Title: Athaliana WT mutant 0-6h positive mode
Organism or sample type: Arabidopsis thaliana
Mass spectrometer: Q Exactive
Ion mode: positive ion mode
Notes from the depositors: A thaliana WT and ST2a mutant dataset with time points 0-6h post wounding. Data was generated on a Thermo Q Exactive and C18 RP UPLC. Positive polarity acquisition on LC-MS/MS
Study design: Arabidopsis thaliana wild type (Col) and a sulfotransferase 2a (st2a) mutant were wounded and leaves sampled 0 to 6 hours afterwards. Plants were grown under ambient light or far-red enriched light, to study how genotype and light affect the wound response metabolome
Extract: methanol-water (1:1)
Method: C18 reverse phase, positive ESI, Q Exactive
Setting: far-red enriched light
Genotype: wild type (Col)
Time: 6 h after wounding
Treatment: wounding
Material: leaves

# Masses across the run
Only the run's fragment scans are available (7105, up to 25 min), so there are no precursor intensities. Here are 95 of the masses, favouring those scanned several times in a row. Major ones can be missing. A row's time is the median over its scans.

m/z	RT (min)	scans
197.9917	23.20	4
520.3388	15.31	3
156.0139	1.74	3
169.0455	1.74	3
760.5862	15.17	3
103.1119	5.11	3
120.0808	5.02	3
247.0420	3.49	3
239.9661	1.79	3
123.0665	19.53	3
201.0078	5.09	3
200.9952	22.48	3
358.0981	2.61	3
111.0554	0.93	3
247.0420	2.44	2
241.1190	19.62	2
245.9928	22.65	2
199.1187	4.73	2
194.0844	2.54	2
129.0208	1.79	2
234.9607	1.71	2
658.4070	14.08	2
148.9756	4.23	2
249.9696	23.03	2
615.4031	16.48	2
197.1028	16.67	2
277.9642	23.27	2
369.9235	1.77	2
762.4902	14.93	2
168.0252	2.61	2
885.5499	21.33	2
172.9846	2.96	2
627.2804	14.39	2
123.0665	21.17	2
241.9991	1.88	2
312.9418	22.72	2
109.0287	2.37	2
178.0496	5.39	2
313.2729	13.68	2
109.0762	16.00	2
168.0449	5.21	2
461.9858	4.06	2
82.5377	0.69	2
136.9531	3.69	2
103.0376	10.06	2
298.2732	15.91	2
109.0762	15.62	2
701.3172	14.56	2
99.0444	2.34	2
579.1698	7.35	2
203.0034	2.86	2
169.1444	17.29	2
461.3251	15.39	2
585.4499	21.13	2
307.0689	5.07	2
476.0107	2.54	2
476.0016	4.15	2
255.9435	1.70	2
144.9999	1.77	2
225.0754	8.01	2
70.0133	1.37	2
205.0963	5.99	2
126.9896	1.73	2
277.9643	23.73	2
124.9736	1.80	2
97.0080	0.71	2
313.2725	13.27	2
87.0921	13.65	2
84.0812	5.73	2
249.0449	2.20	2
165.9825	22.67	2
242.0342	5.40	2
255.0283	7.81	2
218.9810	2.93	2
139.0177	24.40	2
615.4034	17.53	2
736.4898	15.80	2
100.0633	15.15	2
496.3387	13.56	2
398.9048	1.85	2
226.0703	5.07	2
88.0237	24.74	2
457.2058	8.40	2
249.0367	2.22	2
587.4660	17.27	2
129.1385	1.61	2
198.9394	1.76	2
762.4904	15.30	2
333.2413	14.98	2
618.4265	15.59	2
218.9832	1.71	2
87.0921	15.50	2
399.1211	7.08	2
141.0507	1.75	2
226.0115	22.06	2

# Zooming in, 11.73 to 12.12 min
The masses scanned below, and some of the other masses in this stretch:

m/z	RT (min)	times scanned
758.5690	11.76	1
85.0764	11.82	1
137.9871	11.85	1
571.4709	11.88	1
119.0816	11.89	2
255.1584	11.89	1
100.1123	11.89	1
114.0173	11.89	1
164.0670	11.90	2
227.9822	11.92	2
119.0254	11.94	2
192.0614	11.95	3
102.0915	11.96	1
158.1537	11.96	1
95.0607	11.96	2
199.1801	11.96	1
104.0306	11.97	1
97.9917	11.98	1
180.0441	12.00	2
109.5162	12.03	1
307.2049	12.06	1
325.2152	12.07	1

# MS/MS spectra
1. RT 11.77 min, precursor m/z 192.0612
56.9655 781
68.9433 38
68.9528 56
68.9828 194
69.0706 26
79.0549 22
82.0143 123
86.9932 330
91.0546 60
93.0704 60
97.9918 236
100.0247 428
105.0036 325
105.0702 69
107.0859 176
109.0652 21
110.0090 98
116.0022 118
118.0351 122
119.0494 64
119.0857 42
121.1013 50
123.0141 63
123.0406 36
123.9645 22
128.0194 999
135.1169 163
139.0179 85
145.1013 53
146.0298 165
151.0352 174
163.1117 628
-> Small ions: 105.0702 C8H9+, 91.0546 C7H7+.

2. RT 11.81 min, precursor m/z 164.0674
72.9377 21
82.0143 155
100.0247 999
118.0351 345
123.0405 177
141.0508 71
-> Probably not a sample metabolite as such: magnesium adduct ion, MgC6H10N3O+. Confidence 0.56.

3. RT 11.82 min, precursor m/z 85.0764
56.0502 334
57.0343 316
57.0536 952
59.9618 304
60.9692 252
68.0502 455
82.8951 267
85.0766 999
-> Ion C4H9N2+, likely [M+H]+ of C4H8N2; structure open.

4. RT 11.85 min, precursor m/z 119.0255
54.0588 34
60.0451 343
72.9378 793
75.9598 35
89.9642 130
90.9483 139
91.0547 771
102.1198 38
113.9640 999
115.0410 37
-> Unknown.

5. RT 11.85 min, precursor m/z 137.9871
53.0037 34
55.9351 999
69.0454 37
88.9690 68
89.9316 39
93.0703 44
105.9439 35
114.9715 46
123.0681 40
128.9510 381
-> Likely inorganic or metal-containing ion. Confidence 0.80.

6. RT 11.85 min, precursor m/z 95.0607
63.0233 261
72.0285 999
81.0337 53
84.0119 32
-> Small ions: 63.0233 C5H3+.

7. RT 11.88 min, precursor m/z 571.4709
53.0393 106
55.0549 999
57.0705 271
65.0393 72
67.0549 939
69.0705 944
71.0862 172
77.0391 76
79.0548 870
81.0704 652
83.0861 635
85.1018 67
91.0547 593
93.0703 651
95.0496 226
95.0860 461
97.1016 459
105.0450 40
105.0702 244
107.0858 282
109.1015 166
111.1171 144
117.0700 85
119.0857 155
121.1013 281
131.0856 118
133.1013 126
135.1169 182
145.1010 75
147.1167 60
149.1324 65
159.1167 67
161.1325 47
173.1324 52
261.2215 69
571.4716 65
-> Ion formula probably C37H63O4+. Confidence 0.73.
Annotated peaks:
53.0393: C4H5+
55.0549: C4H7+
57.0705: C4H9+
65.0393: C5H5+
67.0549: C5H7+
69.0705: C5H9+
71.0862: C5H11+
77.0391: C6H5+
79.0548: C6H7+
81.0704: C6H9+
83.0861: C6H11+
85.1018: C6H13+
91.0547: C7H7+
93.0703: C7H9+
95.0496: C6H7O+
95.0860: C7H11+
97.1016: C7H13+
105.0702: C8H9+
107.0858: C8H11+
109.1015: C8H13+
111.1171: C8H15+
117.0700: C9H9+
119.0857: C9H11+
121.1013: C9H13+
131.0856: C10H11+
133.1013: C10H13+
135.1169: C10H15+
145.1010: C11H13+
147.1167: C11H15+
149.1324: C11H17+
159.1167: C12H15+
161.1325: C12H17+
173.1324: C13H17+
261.2215: C18H29O+
571.4716: precursor

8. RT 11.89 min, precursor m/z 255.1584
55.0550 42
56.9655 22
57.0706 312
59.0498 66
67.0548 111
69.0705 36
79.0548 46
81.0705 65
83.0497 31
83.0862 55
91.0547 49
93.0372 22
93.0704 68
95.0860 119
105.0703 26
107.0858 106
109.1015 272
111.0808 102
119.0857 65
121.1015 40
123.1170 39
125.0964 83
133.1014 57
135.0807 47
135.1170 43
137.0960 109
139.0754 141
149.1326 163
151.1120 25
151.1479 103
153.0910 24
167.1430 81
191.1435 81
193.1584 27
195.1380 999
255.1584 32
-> Ion C14H23O4+, likely [M+H]+ of C14H22O4; structure open. Confidence 0.88.
Annotated peaks:
55.0550: C4H7+
57.0706: C4H9+ loss of C10H14O4
59.0498: C3H7O+ loss of C11H16O3
67.0548: C5H7+ loss of C9H16O4
79.0548: C6H7+ loss of C8H16O4
81.0705: C6H9+ loss of C8H14O4
83.0862: C6H11+ loss of C8H12O4
91.0547: C7H7+ loss of C7H16O4
93.0704: C7H9+ loss of C7H14O4
95.0860: C7H11+ loss of C7H12O4
107.0858: C8H11+ loss of C6H12O4
109.1015: C8H13+ loss of C6H10O4
111.0808: C7H11O+ loss of C7H12O3
119.0857: C9H11+ loss of C5H12O4
121.1015: C9H13+ loss of C5H10O4
125.0964: C8H13O+ loss of C6H10O3
133.1014: C10H13+ loss of C4H10O4
135.0807: C9H11O+ loss of C5H12O3
135.1170: C10H15+ loss of C4H8O4
137.0960: C9H13O+ loss of C5H10O3
139.0754: C8H11O2+ loss of C6H12O2
149.1326: C11H17+ loss of C3H6O4
151.1479: C11H19+ loss of C3H4O4
167.1430: C11H19O+ loss of C3H4O3
191.1435: C13H19O+ loss of CH2O2 + H2O
195.1380: C12H19O2+ loss of C2H4O2
255.1584: precursor

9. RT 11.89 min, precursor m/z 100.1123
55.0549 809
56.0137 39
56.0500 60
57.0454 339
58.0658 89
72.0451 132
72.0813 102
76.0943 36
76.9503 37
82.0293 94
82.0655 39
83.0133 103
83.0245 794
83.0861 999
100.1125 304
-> Ion C6H14N+, likely [M+H]+ of C6H13N; structure open. Confidence 0.88. Class: Organonitrogen compounds.
Candidates for C6H13N [M+H]+, with the chance of each:
Cyclohexylamine, NC1CCCCC1 (0.40)
other (0.60)
Annotated peaks:
55.0549: C4H7+ loss of C2H7N
56.0500: C3H6N+ loss of C3H8
58.0658: C3H8N+ loss of C3H6
72.0813: C4H10N+ loss of C2H4
83.0861: C6H11+ loss of NH3
100.1125: precursor

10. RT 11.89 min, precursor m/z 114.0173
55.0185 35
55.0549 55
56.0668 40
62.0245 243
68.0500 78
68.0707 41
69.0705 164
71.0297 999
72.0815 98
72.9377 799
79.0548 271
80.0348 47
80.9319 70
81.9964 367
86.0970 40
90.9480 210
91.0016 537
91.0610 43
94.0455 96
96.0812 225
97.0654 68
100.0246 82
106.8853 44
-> Unassigned.

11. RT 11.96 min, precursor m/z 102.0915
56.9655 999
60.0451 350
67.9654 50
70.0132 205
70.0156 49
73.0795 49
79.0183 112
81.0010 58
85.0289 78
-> Composition C5H12NO+; not identified further. May be an in-source fragment. Much of the strong signal is not assigned to this ion.

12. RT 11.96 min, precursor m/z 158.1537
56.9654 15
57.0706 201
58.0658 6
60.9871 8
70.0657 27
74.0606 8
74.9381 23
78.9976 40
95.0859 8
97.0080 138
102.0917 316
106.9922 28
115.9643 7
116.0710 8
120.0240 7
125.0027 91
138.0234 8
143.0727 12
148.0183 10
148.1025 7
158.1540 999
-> Composition C9H20NO+; not identified further. This scan alone may not settle the call. Confidence 0.98.
Annotated peaks:
57.0706: C4H9+ loss of C5H11NO
70.0657: C4H8N+ loss of C5H12O
102.0917: C5H12NO+ loss of C4H8
158.1540: precursor

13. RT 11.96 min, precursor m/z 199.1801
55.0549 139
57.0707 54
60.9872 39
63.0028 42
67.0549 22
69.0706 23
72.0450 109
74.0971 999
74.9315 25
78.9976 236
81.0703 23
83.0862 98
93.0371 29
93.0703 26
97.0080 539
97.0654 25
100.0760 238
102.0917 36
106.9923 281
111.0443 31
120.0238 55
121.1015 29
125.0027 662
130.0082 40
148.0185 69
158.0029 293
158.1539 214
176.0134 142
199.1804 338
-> Ion C11H23N2O+, likely [M+H]+ of C11H22N2O; structure open. Much of the strong signal is not assigned to this ion.

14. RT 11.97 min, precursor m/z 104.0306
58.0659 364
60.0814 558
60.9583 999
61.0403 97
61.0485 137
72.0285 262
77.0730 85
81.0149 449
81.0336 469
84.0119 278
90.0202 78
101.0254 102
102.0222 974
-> No annotation.

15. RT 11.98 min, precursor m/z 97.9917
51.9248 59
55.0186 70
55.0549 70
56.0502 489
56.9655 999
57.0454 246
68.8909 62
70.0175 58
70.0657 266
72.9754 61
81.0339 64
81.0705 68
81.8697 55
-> Not annotated.

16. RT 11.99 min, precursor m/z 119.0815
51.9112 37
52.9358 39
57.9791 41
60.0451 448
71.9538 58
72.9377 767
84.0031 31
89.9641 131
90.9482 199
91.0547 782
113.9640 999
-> Ion formula probably C4H11N2O2+. Much of the strong signal is not assigned to this ion.

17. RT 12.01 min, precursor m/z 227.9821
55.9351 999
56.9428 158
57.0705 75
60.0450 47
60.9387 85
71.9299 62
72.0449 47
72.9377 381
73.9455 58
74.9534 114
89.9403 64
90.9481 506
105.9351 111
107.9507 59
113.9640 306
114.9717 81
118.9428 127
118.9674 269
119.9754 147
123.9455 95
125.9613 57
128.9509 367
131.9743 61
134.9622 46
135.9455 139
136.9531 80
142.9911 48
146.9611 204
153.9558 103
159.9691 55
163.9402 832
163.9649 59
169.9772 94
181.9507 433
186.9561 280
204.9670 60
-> Likely inorganic or metal-containing ion. Confidence 0.80.

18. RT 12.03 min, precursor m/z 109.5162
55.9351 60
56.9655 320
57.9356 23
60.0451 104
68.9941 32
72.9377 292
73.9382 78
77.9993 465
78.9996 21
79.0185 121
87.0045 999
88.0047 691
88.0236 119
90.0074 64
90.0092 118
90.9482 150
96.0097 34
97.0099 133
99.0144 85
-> Not annotated.

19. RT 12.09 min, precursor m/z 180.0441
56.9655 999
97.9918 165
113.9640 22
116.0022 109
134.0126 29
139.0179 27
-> Probably not a sample metabolite as such: calcium adduct ion, CaC6H10N3O+. Confidence 0.90.

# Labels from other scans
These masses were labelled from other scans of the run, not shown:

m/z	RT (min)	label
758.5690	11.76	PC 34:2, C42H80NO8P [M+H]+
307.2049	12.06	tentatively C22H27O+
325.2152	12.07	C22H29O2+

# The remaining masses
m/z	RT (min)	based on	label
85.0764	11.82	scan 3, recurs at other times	probably C4H8N2 [M+H]+ (perhaps background, or a peak's tail)
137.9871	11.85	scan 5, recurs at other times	probably an inorganic or metal-containing ion (perhaps background, or a peak's tail)
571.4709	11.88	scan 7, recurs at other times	tentatively C37H63O4+ (perhaps background, or a peak's tail)
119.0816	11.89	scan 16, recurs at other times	tentatively C4H11N2O2+ (the spectrum may be mixed) (perhaps background, or a peak's tail)
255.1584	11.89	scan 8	probably C14H22O4 [M+H]+
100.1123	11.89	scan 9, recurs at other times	probably C6H13N [M+H]+ (perhaps background, or a peak's tail)
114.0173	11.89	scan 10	unassigned
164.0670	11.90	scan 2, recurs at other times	probably a magnesium adduct ion (perhaps background, or a peak's tail)
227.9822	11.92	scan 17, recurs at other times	probably an inorganic or metal-containing ion (perhaps background, or a peak's tail)
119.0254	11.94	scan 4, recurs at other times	unassigned (perhaps background, or a peak's tail)
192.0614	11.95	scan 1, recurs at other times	unassigned (perhaps background, or a peak's tail)
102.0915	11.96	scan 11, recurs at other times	probably C5H12NO+ (the spectrum may be mixed) (perhaps background, or a peak's tail)
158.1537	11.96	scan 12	probably C9H20NO+
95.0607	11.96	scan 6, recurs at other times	unassigned (perhaps background, or a peak's tail)
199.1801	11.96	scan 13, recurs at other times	probably C11H22N2O [M+H]+ (the spectrum may be mixed) (perhaps background, or a peak's tail)
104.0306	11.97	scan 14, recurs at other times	unassigned (perhaps background, or a peak's tail)
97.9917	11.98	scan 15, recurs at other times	unassigned (perhaps background, or a peak's tail)
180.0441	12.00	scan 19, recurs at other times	probably a calcium adduct ion (perhaps background, or a peak's tail)
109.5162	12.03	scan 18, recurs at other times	unassigned (perhaps background, or a peak's tail)